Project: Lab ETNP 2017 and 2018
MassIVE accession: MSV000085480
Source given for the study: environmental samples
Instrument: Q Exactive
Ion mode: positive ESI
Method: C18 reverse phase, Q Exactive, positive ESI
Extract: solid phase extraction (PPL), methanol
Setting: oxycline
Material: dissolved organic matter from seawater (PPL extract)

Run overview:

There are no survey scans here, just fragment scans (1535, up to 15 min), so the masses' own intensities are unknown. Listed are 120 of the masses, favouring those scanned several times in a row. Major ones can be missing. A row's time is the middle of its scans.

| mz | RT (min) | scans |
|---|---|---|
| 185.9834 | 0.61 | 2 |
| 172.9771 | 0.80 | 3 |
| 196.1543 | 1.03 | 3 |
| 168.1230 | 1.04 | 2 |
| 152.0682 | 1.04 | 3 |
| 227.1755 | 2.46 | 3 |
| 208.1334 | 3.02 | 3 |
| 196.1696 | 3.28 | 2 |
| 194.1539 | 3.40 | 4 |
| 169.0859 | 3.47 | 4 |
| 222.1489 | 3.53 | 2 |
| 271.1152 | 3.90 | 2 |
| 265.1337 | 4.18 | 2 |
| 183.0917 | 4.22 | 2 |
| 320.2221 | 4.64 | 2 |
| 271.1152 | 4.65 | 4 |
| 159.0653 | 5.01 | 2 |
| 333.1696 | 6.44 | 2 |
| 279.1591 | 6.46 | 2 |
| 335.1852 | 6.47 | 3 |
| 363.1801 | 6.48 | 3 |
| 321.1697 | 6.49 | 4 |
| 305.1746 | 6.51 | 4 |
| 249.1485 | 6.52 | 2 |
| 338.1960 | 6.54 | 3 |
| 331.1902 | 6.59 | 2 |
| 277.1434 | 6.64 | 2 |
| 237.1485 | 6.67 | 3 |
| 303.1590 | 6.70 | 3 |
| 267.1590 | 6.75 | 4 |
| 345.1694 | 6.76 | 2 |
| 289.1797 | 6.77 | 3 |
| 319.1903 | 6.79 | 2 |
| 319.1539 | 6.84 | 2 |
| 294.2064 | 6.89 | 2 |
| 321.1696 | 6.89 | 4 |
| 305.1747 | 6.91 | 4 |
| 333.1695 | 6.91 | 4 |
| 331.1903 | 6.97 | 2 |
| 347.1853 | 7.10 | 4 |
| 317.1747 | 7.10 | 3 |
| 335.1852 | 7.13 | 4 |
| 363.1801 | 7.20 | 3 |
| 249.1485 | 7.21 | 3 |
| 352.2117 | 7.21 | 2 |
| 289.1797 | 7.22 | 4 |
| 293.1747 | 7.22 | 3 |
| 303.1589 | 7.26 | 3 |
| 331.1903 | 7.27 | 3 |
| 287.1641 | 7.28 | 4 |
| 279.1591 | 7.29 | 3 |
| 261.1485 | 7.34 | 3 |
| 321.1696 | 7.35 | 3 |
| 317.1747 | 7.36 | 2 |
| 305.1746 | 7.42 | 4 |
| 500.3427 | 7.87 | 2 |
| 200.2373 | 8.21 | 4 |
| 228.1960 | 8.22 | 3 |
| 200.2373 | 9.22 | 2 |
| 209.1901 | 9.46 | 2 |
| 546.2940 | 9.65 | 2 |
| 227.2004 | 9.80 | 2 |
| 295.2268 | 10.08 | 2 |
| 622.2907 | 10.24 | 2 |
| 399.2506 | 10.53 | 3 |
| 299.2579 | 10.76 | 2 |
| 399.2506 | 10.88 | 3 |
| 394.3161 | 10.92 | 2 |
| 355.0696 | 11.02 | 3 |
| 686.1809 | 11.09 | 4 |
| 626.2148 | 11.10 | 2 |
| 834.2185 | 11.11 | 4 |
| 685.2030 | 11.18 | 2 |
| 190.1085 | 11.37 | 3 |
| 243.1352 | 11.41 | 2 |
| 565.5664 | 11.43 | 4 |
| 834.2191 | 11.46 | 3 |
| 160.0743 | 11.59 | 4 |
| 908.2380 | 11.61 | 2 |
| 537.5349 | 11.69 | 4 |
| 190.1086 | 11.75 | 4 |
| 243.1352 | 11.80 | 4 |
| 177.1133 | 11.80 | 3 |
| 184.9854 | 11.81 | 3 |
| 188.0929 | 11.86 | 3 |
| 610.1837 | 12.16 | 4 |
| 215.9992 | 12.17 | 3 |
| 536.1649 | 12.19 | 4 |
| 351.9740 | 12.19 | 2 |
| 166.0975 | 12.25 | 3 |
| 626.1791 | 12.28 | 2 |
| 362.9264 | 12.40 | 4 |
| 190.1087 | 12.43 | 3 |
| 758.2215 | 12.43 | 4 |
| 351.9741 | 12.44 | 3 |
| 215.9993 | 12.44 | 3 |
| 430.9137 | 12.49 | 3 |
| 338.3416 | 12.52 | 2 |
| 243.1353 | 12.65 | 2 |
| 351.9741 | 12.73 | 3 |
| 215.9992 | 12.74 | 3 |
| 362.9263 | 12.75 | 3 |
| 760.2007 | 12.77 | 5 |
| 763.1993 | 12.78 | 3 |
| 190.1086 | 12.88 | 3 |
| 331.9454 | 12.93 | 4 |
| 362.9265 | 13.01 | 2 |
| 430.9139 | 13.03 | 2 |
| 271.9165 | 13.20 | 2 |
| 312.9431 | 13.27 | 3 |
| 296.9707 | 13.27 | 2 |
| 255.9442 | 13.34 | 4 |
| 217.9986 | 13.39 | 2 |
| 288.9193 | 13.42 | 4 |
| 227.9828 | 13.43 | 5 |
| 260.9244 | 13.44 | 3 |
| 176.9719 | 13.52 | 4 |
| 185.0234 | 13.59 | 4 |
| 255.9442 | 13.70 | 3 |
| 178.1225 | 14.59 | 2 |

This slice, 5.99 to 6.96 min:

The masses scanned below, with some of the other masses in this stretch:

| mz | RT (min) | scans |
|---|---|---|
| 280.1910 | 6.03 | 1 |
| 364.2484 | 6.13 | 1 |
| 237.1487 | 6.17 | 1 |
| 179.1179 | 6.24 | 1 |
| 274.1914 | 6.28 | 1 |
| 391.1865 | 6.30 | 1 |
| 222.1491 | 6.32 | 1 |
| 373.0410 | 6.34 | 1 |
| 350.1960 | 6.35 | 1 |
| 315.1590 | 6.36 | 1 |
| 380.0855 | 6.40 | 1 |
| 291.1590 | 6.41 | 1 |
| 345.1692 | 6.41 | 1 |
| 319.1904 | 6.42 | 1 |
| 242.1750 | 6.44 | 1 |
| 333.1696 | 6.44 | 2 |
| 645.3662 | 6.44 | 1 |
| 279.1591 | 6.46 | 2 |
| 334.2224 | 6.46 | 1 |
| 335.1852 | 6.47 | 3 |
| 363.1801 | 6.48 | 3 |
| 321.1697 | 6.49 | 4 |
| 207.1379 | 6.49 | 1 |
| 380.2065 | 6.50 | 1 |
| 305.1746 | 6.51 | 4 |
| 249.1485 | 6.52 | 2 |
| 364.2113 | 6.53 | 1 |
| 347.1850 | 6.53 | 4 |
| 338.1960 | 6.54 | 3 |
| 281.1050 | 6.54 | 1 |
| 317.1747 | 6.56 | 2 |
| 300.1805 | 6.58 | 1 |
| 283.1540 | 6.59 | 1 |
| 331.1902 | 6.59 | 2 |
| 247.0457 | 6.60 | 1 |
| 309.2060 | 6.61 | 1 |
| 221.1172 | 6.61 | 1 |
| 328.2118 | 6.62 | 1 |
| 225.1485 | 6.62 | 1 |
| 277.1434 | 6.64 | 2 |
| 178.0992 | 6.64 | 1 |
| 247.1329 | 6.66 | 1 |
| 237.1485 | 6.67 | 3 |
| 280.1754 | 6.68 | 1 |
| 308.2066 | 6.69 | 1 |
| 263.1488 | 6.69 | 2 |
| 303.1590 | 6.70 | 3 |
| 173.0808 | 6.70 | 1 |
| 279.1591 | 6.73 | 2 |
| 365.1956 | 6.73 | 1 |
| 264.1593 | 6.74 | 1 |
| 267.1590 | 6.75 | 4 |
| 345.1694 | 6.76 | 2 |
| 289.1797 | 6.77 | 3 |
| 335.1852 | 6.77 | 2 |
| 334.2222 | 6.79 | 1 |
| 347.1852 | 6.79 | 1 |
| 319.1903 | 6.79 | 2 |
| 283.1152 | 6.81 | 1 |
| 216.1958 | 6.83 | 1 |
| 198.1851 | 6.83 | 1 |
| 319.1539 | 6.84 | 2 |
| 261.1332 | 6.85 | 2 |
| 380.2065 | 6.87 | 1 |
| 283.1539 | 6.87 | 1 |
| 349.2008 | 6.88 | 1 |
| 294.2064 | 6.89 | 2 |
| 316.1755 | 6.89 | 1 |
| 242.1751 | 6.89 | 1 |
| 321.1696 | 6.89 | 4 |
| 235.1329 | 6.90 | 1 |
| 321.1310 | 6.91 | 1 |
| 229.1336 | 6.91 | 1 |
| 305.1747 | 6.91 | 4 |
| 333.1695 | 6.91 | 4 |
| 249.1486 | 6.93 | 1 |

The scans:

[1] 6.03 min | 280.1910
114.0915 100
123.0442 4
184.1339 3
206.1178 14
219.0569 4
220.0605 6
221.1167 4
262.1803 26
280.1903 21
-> Composition C16H26NO3+; not identified further. (p = 0.97).
Annotated peaks: 280.1903 = C16H26NO3+ precursor | 262.1803 = C16H24NO2+ (loss of H2O) | 221.1167 = C13H17O3+ (loss of C3H9N) | 206.1178 = C12H16NO2+ (loss of C4H10O) | 123.0442 = C7H7O2+ | 114.0915 = C6H12NO+

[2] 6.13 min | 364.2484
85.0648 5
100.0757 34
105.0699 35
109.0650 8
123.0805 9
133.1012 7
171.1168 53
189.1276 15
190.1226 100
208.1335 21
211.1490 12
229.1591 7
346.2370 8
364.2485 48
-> Composition C21H34NO4+; not identified further. (p = 1.00).
Annotated peaks: 364.2485 = C21H34NO4+ precursor | 346.2370 = C21H32NO3+ (loss of H2O) | 229.1591 = C16H21O+ | 208.1335 = C12H18NO2+ | 190.1226 = C12H16NO+ | 189.1276 = C13H17O+ | 171.1168 = C13H15+ | 133.1012 = C10H13+ | 123.0805 = C8H11O+ | 109.0650 = C7H9O+ | 105.0699 = C8H9+ | 100.0757 = C5H10NO+ | 85.0648 = C5H9O+

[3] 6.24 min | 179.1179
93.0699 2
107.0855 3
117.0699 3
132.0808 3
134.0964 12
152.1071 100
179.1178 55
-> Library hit: Bupicomide; C10H14N2O; [M+H]+; c1(CCCC)ccc(C(N)=O)nc1. Belongs to Pyridines and derivatives.
Annotated peaks: 179.1178 = C10H15N2O+ precursor | 152.1071 = C9H14NO+ (loss of HCN) | 134.0964 = C9H12N+ (loss of CH3NO) | 132.0808 = C9H10N+ (loss of CH5NO) | 117.0699 = C9H9+ (loss of CH6N2O) | 107.0855 = C8H11+ (loss of C2H4N2O) | 93.0699 = C7H9+ (loss of C3H6N2O)

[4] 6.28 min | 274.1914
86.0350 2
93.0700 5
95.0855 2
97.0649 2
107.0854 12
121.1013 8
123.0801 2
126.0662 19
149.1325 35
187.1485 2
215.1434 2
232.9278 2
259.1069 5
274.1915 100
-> C16H24N3O+; most likely C16H23N3O as [M+H]+. No structure assigned. (p = 0.83).
Annotated peaks: 274.1915 = C16H24N3O+ precursor | 215.1434 = C15H19O+ (loss of CH5N3) | 187.1485 = C14H19+ (loss of C2H5N3O) | 149.1325 = C11H17+ | 126.0662 = C5H8N3O+ | 123.0801 = C8H11O+ | 121.1013 = C9H13+ | 107.0854 = C8H11+ | 97.0649 = C6H9O+ | 95.0855 = C7H11+ | 93.0700 = C7H9+

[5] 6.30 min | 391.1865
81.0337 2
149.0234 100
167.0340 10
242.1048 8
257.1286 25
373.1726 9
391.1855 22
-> Best ion formula, uncertain: C20H27N2O6+. (p = 0.61).
Annotated peaks: 391.1855 = C20H27N2O6+ precursor | 257.1286 = C15H17N2O2+ | 167.0340 = C8H7O4+ | 149.0234 = C8H5O3+

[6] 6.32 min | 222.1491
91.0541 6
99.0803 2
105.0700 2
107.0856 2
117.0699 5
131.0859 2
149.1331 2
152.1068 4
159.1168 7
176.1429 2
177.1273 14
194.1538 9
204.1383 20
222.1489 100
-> Composition C13H20NO2+; not identified further. (p = 0.97).
Annotated peaks: 222.1489 = C13H20NO2+ precursor | 204.1383 = C13H18NO+ (loss of H2O) | 194.1538 = C12H20NO+ (loss of CO) | 177.1273 = C12H17O+ (loss of CH3NO) | 176.1429 = C12H18N+ (loss of CH2O2) | 159.1168 = C12H15+ (loss of CH5NO2) | 152.1068 = C9H14NO+ (loss of C4H6O) | 149.1331 = C11H17+ (loss of C2H3NO2) | 131.0859 = C10H11+ (loss of C3H9NO2) | 117.0699 = C9H9+ | 107.0856 = C8H11+ | 105.0700 = C8H9+ | 99.0803 = C6H11O+ | 91.0541 = C7H7+

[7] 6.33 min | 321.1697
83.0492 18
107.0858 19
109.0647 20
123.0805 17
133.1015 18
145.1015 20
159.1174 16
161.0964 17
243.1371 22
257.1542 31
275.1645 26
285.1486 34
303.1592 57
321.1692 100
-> C18H25O5+; most likely C18H24O5 as [M+H]+. No structure assigned. (p = 0.88).
Annotated peaks: 321.1692 = C18H25O5+ precursor | 303.1592 = C18H23O4+ (loss of H2O) | 285.1486 = C18H21O3+ (loss of 2 H2O) | 275.1645 = C17H23O3+ (loss of CH2O2) | 257.1542 = C17H21O2+ (loss of CH2O2 + H2O) | 243.1371 = C16H19O2+ (loss of C2H6O3) | 161.0964 = C11H13O+ | 159.1174 = C12H15+ | 145.1015 = C11H13+ | 133.1015 = C10H13+ | 123.0805 = C8H11O+ | 109.0647 = C7H9O+ | 107.0858 = C8H11+ | 83.0492 = C5H7O+

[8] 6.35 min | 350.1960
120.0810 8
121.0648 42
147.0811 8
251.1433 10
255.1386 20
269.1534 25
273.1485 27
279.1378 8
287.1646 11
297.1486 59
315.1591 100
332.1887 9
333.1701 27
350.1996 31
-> Composition C19H28NO5+; not identified further. (p = 1.00).
Annotated peaks: 350.1996 = C19H28NO5+ precursor | 333.1701 = C19H25O5+ (loss of NH3) | 315.1591 = C19H23O4+ (loss of H2O + NH3) | 297.1486 = C19H21O3+ (loss of 2 H2O + NH3) | 287.1646 = C18H23O3+ (loss of CH5NO2) | 279.1378 = C19H19O2+ | 273.1485 = C17H21O3+ (loss of C2H7NO2) | 269.1534 = C18H21O2+ | 255.1386 = C17H19O2+ | 251.1433 = C18H19O+ | 147.0811 = C10H11O+ | 121.0648 = C8H9O+

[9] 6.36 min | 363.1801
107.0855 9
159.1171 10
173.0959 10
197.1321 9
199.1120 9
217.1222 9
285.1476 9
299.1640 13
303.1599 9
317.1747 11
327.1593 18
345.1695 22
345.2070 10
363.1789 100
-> Composition C20H27O6+; not identified further. (p = 1.00).
Annotated peaks: 363.1789 = C20H27O6+ precursor | 345.1695 = C20H25O5+ (loss of H2O) | 327.1593 = C20H23O4+ (loss of 2 H2O) | 317.1747 = C19H25O4+ (loss of CH2O2) | 303.1599 = C18H23O4+ (loss of C2H4O2) | 299.1640 = C19H23O3+ (loss of CH2O2 + H2O) | 285.1476 = C18H21O3+ (loss of C2H6O3) | 217.1222 = C14H17O2+ | 199.1120 = C14H15O+ | 197.1321 = C15H17+ | 173.0959 = C12H13O+ | 159.1171 = C12H15+ | 107.0855 = C8H11+

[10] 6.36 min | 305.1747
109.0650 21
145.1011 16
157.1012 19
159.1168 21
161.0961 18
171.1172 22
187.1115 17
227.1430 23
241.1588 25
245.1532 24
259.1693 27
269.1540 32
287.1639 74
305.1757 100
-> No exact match. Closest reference: parthenolide, C=C1C(=O)OC2C1CCC(C)=CCCC1(C)OC21 ([M+H]+ 249.1485), shifted by +56.0262 (+C3H4O). Ion C18H25O4+, neutral C18H24O4. Treat the relationship as a lead only.
Annotated peaks: 305.1757 = C18H25O4+ precursor | 287.1639 = C18H23O3+ (loss of H2O) | 269.1540 = C18H21O2+ (loss of 2 H2O) | 259.1693 = C17H23O2+ (loss of CH2O2) | 245.1532 = C16H21O2+ (loss of C2H4O2) | 241.1588 = C17H21O+ (loss of CH2O2 + H2O) | 227.1430 = C16H19O+ (loss of C2H6O3) | 187.1115 = C13H15O+ | 171.1172 = C13H15+ | 161.0961 = C11H13O+ | 159.1168 = C12H15+ | 157.1012 = C12H13+ | 145.1011 = C11H13+ | 109.0650 = C7H9O+

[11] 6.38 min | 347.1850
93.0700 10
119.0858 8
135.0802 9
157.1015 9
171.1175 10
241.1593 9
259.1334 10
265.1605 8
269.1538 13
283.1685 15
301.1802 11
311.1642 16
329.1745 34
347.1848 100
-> Composition C20H27O5+; not identified further. (p = 1.00).
Annotated peaks: 347.1848 = C20H27O5+ precursor | 329.1745 = C20H25O4+ (loss of H2O) | 311.1642 = C20H23O3+ (loss of 2 H2O) | 301.1802 = C19H25O3+ (loss of CH2O2) | 283.1685 = C19H23O2+ (loss of CH2O2 + H2O) | 269.1538 = C18H21O2+ (loss of C2H6O3) | 259.1334 = C16H19O3+ (loss of C4H8O2) | 241.1593 = C17H21O+ | 171.1175 = C13H15+ | 157.1015 = C12H13+ | 135.0802 = C9H11O+ | 119.0858 = C9H11+ | 93.0700 = C7H9+

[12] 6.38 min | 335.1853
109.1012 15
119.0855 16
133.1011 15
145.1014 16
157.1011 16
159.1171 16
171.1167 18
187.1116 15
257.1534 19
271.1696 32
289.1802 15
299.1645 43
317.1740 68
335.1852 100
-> Composition C19H27O5+; not identified further. (p = 1.00).
Annotated peaks: 335.1852 = C19H27O5+ precursor | 317.1740 = C19H25O4+ (loss of H2O) | 299.1645 = C19H23O3+ (loss of 2 H2O) | 289.1802 = C18H25O3+ (loss of CH2O2) | 271.1696 = C18H23O2+ (loss of CH2O2 + H2O) | 257.1534 = C17H21O2+ (loss of C2H6O3) | 187.1116 = C13H15O+ | 171.1167 = C13H15+ | 159.1171 = C12H15+ | 157.1011 = C12H13+ | 145.1014 = C11H13+ | 133.1011 = C10H13+ | 119.0855 = C9H11+ | 109.1012 = C8H13+

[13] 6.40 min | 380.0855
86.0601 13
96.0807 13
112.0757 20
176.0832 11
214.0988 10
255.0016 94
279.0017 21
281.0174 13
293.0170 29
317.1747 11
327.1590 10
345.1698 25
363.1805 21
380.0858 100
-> Best ion formula, uncertain: C18H23BrNO3+. (p = 0.58).
Annotated peaks: 380.0858 = C18H23BrNO3+ precursor | 293.0170 = C14H14BrO2+ (loss of C4H9NO) | 281.0174 = C13H14BrO2+ (loss of C5H9NO) | 279.0017 = C13H12BrO2+ | 255.0016 = C11H12BrO2+ | 214.0988 = C14H14O2+• | 176.0832 = C11H12O2+• | 112.0757 = C6H10NO+ | 96.0807 = C6H10N+ | 86.0601 = C4H8NO+

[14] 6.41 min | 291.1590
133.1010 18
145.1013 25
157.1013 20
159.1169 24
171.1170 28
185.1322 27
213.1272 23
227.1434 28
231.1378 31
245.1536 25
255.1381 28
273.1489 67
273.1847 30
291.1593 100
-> Composition C17H23O4+; not identified further. (p = 1.00).
Annotated peaks: 291.1593 = C17H23O4+ precursor | 273.1489 = C17H21O3+ (loss of H2O) | 255.1381 = C17H19O2+ (loss of 2 H2O) | 245.1536 = C16H21O2+ (loss of CH2O2) | 231.1378 = C15H19O2+ (loss of C2H4O2) | 227.1434 = C16H19O+ (loss of CH2O2 + H2O) | 213.1272 = C15H17O+ (loss of C2H6O3) | 185.1322 = C14H17+ | 171.1170 = C13H15+ | 159.1169 = C12H15+ | 157.1013 = C12H13+ | 145.1013 = C11H13+ | 133.1010 = C10H13+

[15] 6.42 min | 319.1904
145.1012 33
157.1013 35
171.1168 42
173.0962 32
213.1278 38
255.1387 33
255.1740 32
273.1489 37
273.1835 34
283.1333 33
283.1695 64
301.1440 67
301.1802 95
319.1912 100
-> Composition C19H27O4+; not identified further. (p = 1.00).
Annotated peaks: 319.1912 = C19H27O4+ precursor | 301.1802 = C19H25O3+ (loss of H2O) | 283.1695 = C19H23O2+ (loss of 2 H2O) | 273.1489 = C17H21O3+ (loss of C2H6O) | 255.1740 = C18H23O+ (loss of CH2O2 + H2O) | 255.1387 = C17H19O2+ | 213.1278 = C15H17O+ | 173.0962 = C12H13O+ | 171.1168 = C13H15+ | 157.1013 = C12H13+ | 145.1012 = C11H13+

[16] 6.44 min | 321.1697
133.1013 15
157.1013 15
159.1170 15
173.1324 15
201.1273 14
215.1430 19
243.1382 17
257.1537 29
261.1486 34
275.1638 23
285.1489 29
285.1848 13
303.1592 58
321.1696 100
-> Composition C18H25O5+; not identified further. (p = 1.00).
Annotated peaks: 321.1696 = C18H25O5+ precursor | 303.1592 = C18H23O4+ (loss of H2O) | 285.1489 = C18H21O3+ (loss of 2 H2O) | 275.1638 = C17H23O3+ (loss of CH2O2) | 261.1486 = C16H21O3+ (loss of C2H4O2) | 257.1537 = C17H21O2+ (loss of CH2O2 + H2O) | 243.1382 = C16H19O2+ (loss of C2H6O3) | 215.1430 = C15H19O+ | 201.1273 = C14H17O+ | 173.1324 = C13H17+ | 159.1170 = C12H15+ | 157.1013 = C12H13+ | 133.1013 = C10H13+

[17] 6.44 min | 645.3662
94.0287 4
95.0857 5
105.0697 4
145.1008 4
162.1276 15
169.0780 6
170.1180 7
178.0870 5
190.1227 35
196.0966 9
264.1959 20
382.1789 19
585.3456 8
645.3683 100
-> Mass differences fit C2H4O2 to 585.3456. By mass alone: 170.1180 C9H16NO2+, 162.1276 C11H16N+, 145.1008 C11H13+, 105.0697 C8H9+, 95.0857 C7H11+, 94.0287 C5H4NO+.

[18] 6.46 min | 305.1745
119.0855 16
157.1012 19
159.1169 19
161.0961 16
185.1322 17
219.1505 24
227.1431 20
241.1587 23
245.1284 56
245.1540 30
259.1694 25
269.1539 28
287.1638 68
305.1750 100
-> Composition C18H25O4+; not identified further. (p = 1.00).
Annotated peaks: 305.1750 = C18H25O4+ precursor | 287.1638 = C18H23O3+ (loss of H2O) | 269.1539 = C18H21O2+ (loss of 2 H2O) | 259.1694 = C17H23O2+ (loss of CH2O2) | 245.1540 = C16H21O2+ (loss of C2H4O2) | 241.1587 = C17H21O+ (loss of CH2O2 + H2O) | 227.1431 = C16H19O+ (loss of C2H6O3) | 185.1322 = C14H17+ | 161.0961 = C11H13O+ | 159.1169 = C12H15+ | 157.1012 = C12H13+ | 119.0855 = C9H11+

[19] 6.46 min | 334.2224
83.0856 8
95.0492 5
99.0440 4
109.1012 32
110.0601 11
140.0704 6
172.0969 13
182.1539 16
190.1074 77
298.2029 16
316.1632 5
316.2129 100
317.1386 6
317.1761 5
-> C16H32NO6+; most likely C16H31NO6 as [M+H]+. No structure assigned. (p = 0.93).
Annotated peaks: 316.2129 = C16H30NO5+ (loss of H2O) | 190.1074 = C8H16NO4+ | 182.1539 = C11H20NO+ | 172.0969 = C8H14NO3+ | 140.0704 = C7H10NO2+ | 110.0601 = C6H8NO+ | 109.1012 = C8H13+ | 99.0440 = C5H7O2+ | 95.0492 = C6H7O+ | 83.0856 = C6H11+

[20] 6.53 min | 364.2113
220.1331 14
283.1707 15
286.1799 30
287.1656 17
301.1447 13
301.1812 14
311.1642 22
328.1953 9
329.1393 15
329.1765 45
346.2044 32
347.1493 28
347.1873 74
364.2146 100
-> No annotation.

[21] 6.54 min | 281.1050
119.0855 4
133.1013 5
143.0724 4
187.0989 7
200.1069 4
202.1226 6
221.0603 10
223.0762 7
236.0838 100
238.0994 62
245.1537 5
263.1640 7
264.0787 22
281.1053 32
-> Best ion formula, uncertain: C14H18ClN2O2+. (p = 0.78).
Annotated peaks: 281.1053 = C14H18ClN2O2+ precursor | 264.0787 = C14H15ClNO2+ (loss of NH3) | 238.0994 = C13H17ClNO+ (loss of HNCO) | 236.0838 = C13H15ClNO+ (loss of CH3NO) | 221.0603 = C12H12ClNO+• | 202.1226 = C13H16NO+ (loss of CH2ClNO) | 200.1069 = C13H14NO+ (loss of CH4ClNO) | 133.1013 = C10H13+

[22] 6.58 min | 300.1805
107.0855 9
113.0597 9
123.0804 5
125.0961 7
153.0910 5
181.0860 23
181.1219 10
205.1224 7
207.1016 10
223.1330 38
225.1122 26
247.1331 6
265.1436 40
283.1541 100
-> C15H26NO5+; most likely C15H22O5 as [M+NH4]+. No structure assigned. (p = 0.99).
Annotated peaks: 283.1541 = C15H23O5+ (loss of NH3) | 265.1436 = C15H21O4+ (loss of H2O + NH3) | 247.1331 = C15H19O3+ (loss of 2 H2O + NH3) | 225.1122 = C12H17O4+ (loss of C3H9NO) | 223.1330 = C13H19O3+ (loss of C2H7NO2) | 207.1016 = C12H15O3+ | 205.1224 = C13H17O2+ | 181.1219 = C11H17O2+ | 181.0860 = C10H13O3+ | 153.0910 = C9H13O2+ | 125.0961 = C8H13O+ | 123.0804 = C8H11O+ | 113.0597 = C6H9O2+ | 107.0855 = C8H11+

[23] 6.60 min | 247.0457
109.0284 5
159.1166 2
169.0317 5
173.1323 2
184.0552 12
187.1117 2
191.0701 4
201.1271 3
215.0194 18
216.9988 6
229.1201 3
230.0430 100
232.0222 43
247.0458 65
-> C10H15O3S2+; most likely C10H14O3S2 as [M+H]+. No structure assigned. (p = 0.96). Likely class: Benzene and substituted derivatives.
Ranked candidates for C10H14O3S2 [M+H]+: COc1cc([S+](C)[O-])c(OC)cc1SC (in silico) 0.22 | something else 0.78
Annotated peaks: 247.0458 = C10H15O3S2+ precursor | 232.0222 = C9H12O3S2+• | 230.0430 = C10H14O2S2+• | 216.9988 = C8H9O3S2+ (loss of C2H6) | 215.0194 = C9H11O2S2+ (loss of CH4O) | 184.0552 = C9H12O2S+• | 169.0317 = C8H9O2S+ (loss of C2H6OS) | 109.0284 = C6H5O2+

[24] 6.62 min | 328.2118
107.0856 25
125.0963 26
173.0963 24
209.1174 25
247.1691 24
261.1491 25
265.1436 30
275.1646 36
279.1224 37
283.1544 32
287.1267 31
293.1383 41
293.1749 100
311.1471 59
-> Best ion formula, uncertain: C17H30NO5+. (p = 0.90).
Ranked candidates for C17H26O5 [M+NH4]+: Botrydial, CC(=O)OC1CC(C)C(C=O)C2(O)C1C(C)(C)CC2(C)C=O 0.13 | something else 0.87
Annotated peaks: 293.1749 = C17H25O4+ (loss of H2O + NH3) | 283.1544 = C15H23O5+ (loss of C2H7N) | 275.1646 = C17H23O3+ (loss of 2 H2O + NH3) | 265.1436 = C15H21O4+ | 261.1491 = C16H21O3+ | 247.1691 = C16H23O2+ | 209.1174 = C12H17O3+ | 173.0963 = C12H13O+ | 125.0963 = C8H13O+ | 107.0856 = C8H11+

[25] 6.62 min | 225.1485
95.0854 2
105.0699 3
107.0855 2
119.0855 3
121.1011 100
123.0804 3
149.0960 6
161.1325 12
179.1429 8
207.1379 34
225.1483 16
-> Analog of 2-Methyl-3-methoxy-4-phenylbutyric acid (COC(Cc1ccccc1)C(C)C(=O)O); mass difference +16.0313, +CH4. So [M+H]+ of C13H20O3. The formula is firmer than the structure.
Annotated peaks: 225.1483 = C13H21O3+ precursor | 207.1379 = C13H19O2+ (loss of H2O) | 179.1429 = C12H19O+ (loss of CH2O2) | 161.1325 = C12H17+ (loss of CH2O2 + H2O) | 149.0960 = C10H13O+ (loss of C3H8O2) | 123.0804 = C8H11O+ | 121.1011 = C9H13+ | 119.0855 = C9H11+ | 107.0855 = C8H11+ | 105.0699 = C8H9+ | 95.0854 = C7H11+

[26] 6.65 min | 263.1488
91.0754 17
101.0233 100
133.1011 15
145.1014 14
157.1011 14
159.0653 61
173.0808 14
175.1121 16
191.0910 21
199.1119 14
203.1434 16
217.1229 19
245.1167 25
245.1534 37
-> C12H23O6+; most likely C12H22O6 as [M+H]+. No structure assigned. (p = 0.79).
Annotated peaks: 191.0910 = C8H15O5+ (loss of C4H8O) | 173.0808 = C8H13O4+ (loss of C4H10O2) | 159.0653 = C7H11O4+ | 145.1014 = C11H13+ | 133.1011 = C10H13+ | 101.0233 = C4H5O3+ | 91.0754 = C4H11O2+

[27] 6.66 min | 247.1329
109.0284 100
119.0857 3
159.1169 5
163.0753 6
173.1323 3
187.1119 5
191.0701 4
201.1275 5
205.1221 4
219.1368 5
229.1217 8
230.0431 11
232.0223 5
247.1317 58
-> Composition C15H19O3+; not identified further. (p = 1.00).
Annotated peaks: 247.1317 = C15H19O3+ precursor | 229.1217 = C15H17O2+ (loss of H2O) | 205.1221 = C13H17O2+ (loss of C2H2O) | 201.1275 = C14H17O+ (loss of CH2O2) | 191.0701 = C11H11O3+ (loss of C4H8) | 187.1119 = C13H15O+ (loss of C2H4O2) | 163.0753 = C10H11O2+ (loss of C5H8O) | 159.1169 = C12H15+ (loss of C3H4O3) | 109.0284 = C6H5O2+

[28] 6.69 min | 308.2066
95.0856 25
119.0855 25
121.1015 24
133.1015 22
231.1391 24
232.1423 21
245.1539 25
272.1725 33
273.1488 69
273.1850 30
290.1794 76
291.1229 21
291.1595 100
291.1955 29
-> By mass alone: 95.0856 C7H11+.

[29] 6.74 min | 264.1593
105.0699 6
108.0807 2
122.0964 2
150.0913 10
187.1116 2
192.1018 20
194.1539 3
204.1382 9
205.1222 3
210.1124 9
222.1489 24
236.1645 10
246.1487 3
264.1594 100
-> Composition C15H22NO3+; not identified further. (p = 1.00).
Annotated peaks: 264.1594 = C15H22NO3+ precursor | 246.1487 = C15H20NO2+ (loss of H2O) | 236.1645 = C14H22NO2+ (loss of CO) | 222.1489 = C13H20NO2+ (loss of C2H2O) | 210.1124 = C11H16NO3+ (loss of C4H6) | 205.1222 = C13H17O2+ (loss of C2H5NO) | 204.1382 = C13H18NO+ (loss of C2H4O2) | 194.1539 = C12H20NO+ (loss of C3H2O2) | 192.1018 = C11H14NO2+ (loss of C4H8O) | 187.1116 = C13H15O+ (loss of C2H7NO2) | 150.0913 = C9H12NO+ | 122.0964 = C8H12N+ | 108.0807 = C7H10N+ | 105.0699 = C8H9+

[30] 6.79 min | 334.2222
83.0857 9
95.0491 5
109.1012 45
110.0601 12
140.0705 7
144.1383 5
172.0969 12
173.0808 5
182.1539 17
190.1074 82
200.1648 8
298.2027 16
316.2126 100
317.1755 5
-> C16H32NO6+; most likely C16H31NO6 as [M+H]+. No structure assigned. (p = 0.93).
Annotated peaks: 316.2126 = C16H30NO5+ (loss of H2O) | 200.1648 = C11H22NO2+ | 190.1074 = C8H16NO4+ | 182.1539 = C11H20NO+ | 173.0808 = C8H13O4+ | 172.0969 = C8H14NO3+ | 144.1383 = C8H18NO+ | 140.0705 = C7H10NO2+ | 110.0601 = C6H8NO+ | 109.1012 = C8H13+ | 95.0491 = C6H7O+ | 83.0857 = C6H11+

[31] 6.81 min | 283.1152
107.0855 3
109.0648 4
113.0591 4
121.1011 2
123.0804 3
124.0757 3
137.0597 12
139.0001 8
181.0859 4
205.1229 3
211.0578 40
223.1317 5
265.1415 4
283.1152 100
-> Best ion formula, uncertain: C12H20NaO6+. (p = 0.87).
Ranked candidates for C12H20O6 [M+Na]+: bis(1-methoxypropan-2-yl) (Z)-but-2-enedioate, COCC(C)OC(=O)C=CC(=O)OC(C)COC 0.19 | something else 0.81
Annotated peaks: 283.1152 = C12H20NaO6+ precursor | 211.0578 = C8H12NaO5+ (loss of C4H8O) | 181.0859 = C10H13O3+ | 139.0001 = C4H4NaO4+ | 137.0597 = C8H9O2+ | 123.0804 = C8H11O+ | 121.1011 = C9H13+ | 113.0591 = C6H9O2+ | 109.0648 = C7H9O+ | 107.0855 = C8H11+

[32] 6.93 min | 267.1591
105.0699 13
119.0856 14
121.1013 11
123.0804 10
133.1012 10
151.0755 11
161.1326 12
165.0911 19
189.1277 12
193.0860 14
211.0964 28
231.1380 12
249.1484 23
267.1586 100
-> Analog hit: Zerumbone epoxide | CC1=CCCC2(C)OC2CC(C)(C)C=CC1=O | [M+H]+ | delta +31.9898 | +O2. Likely C15H22O4, observed as [M+H]+. Treat the relationship as a lead only.
Annotated peaks: 267.1586 = C15H23O4+ precursor | 249.1484 = C15H21O3+ (loss of H2O) | 231.1380 = C15H19O2+ (loss of 2 H2O) | 211.0964 = C11H15O4+ (loss of C4H8) | 193.0860 = C11H13O3+ (loss of C4H10O) | 189.1277 = C13H17O+ (loss of C2H6O3) | 165.0911 = C10H13O2+ | 161.1326 = C12H17+ | 151.0755 = C9H11O2+ | 133.1012 = C10H13+ | 123.0804 = C8H11O+ | 121.1013 = C9H13+ | 119.0856 = C9H11+ | 105.0699 = C8H9+

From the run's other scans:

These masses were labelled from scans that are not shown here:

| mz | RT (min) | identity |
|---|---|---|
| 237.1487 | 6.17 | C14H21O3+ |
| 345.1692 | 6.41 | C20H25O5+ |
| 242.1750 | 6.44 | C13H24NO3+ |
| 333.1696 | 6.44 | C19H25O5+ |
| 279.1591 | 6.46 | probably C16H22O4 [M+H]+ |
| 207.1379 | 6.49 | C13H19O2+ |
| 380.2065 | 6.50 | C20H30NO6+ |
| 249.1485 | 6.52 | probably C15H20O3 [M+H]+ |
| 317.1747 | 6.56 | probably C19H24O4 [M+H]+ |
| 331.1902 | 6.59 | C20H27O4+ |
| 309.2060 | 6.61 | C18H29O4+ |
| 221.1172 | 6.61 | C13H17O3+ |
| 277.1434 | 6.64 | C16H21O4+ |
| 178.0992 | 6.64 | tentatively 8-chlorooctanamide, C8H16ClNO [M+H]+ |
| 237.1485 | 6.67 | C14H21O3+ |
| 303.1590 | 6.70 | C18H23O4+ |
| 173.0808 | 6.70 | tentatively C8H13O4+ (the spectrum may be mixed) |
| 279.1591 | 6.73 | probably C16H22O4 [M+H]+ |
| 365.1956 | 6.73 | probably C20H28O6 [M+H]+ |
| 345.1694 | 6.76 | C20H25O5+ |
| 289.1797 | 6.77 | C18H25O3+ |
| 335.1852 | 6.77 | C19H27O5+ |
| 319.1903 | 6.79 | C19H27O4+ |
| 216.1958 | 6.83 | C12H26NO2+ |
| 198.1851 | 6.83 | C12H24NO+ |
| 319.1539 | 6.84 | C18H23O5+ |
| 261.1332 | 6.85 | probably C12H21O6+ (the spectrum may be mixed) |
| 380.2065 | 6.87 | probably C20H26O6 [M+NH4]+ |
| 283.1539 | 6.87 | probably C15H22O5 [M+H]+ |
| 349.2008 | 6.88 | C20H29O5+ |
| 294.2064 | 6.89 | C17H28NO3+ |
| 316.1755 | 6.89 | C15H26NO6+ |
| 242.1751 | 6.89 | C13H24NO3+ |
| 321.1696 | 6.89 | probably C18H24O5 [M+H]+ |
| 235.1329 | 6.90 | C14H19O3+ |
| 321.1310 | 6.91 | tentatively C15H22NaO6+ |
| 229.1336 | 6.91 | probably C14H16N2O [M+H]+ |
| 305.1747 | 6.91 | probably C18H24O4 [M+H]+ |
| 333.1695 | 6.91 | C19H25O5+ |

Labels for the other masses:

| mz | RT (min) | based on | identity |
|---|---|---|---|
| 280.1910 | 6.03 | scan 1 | C16H26NO3+ |
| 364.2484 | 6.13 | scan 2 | C21H34NO4+ |
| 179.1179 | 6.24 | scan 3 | putatively Bupicomide, C10H14N2O [M+H]+ |
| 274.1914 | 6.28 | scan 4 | probably C16H23N3O [M+H]+ |
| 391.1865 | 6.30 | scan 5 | tentatively C20H27N2O6+ |
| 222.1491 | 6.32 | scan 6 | C13H20NO2+ |
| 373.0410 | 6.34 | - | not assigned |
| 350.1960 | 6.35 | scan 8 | C19H28NO5+ |
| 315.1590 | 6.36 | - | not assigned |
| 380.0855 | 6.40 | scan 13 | tentatively C18H23BrNO3+ |
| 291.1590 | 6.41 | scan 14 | C17H23O4+ |
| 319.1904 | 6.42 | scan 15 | C19H27O4+ |
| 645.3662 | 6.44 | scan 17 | not assigned |
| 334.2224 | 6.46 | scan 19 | probably C16H31NO6 [M+H]+ |
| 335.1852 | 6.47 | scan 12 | C19H27O5+ |
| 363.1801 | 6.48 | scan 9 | C20H27O6+ |
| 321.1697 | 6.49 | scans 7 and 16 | probably C18H24O5 [M+H]+ |
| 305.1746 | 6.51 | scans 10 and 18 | probably C18H24O4 [M+H]+ |
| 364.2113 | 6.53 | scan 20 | not assigned |
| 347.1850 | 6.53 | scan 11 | C20H27O5+ |
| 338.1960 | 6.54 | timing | probably [M+NH4]+ of the molecule that gives 321.1697 (C18H24O5) |
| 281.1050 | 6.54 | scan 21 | tentatively C14H18ClN2O2+ |
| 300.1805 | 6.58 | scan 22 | probably C15H22O5 [M+NH4]+ |
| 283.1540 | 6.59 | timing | probably [M+H]+ of the molecule that gives 300.1805 (C15H22O5) |
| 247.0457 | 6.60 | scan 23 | probably C10H14O3S2 [M+H]+ |
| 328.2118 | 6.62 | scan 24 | tentatively C17H30NO5+ |
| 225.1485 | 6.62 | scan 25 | probably C13H20O3 [M+H]+ |
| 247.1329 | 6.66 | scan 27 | C15H19O3+ |
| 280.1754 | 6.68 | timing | probably [M+NH4]+ of the molecule that gives 263.1488 (C12H22O6) |
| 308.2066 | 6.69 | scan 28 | not assigned |
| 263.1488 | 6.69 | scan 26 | probably C12H22O6 [M+H]+ |
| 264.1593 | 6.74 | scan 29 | C15H22NO3+ |
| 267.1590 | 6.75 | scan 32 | probably C15H22O4 [M+H]+ |
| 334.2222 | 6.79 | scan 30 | probably C16H31NO6 [M+H]+ |
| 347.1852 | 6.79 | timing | probably [M+H-H2O]+ of the molecule that gives 365.1956 (C20H28O6) |
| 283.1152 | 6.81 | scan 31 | tentatively C12H20NaO6+ |
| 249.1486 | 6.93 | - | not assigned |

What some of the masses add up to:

- At 6.49 min, 2 masses probably come from one molecule, C18H24O5: 321.1697 [M+H]+ and 338.1960 [M+NH4]+.
- At 6.58 min, 2 masses probably come from one molecule, C15H22O5: 300.1805 [M+NH4]+ and 283.1540 [M+H]+.
- At 6.69 min, 2 masses probably come from one molecule, C12H22O6: 263.1488 [M+H]+ and 280.1754 [M+NH4]+.
- At 6.73 min, 2 masses probably come from one molecule, C20H28O6: 365.1956 [M+H]+ and 347.1852 [M+H-H2O]+.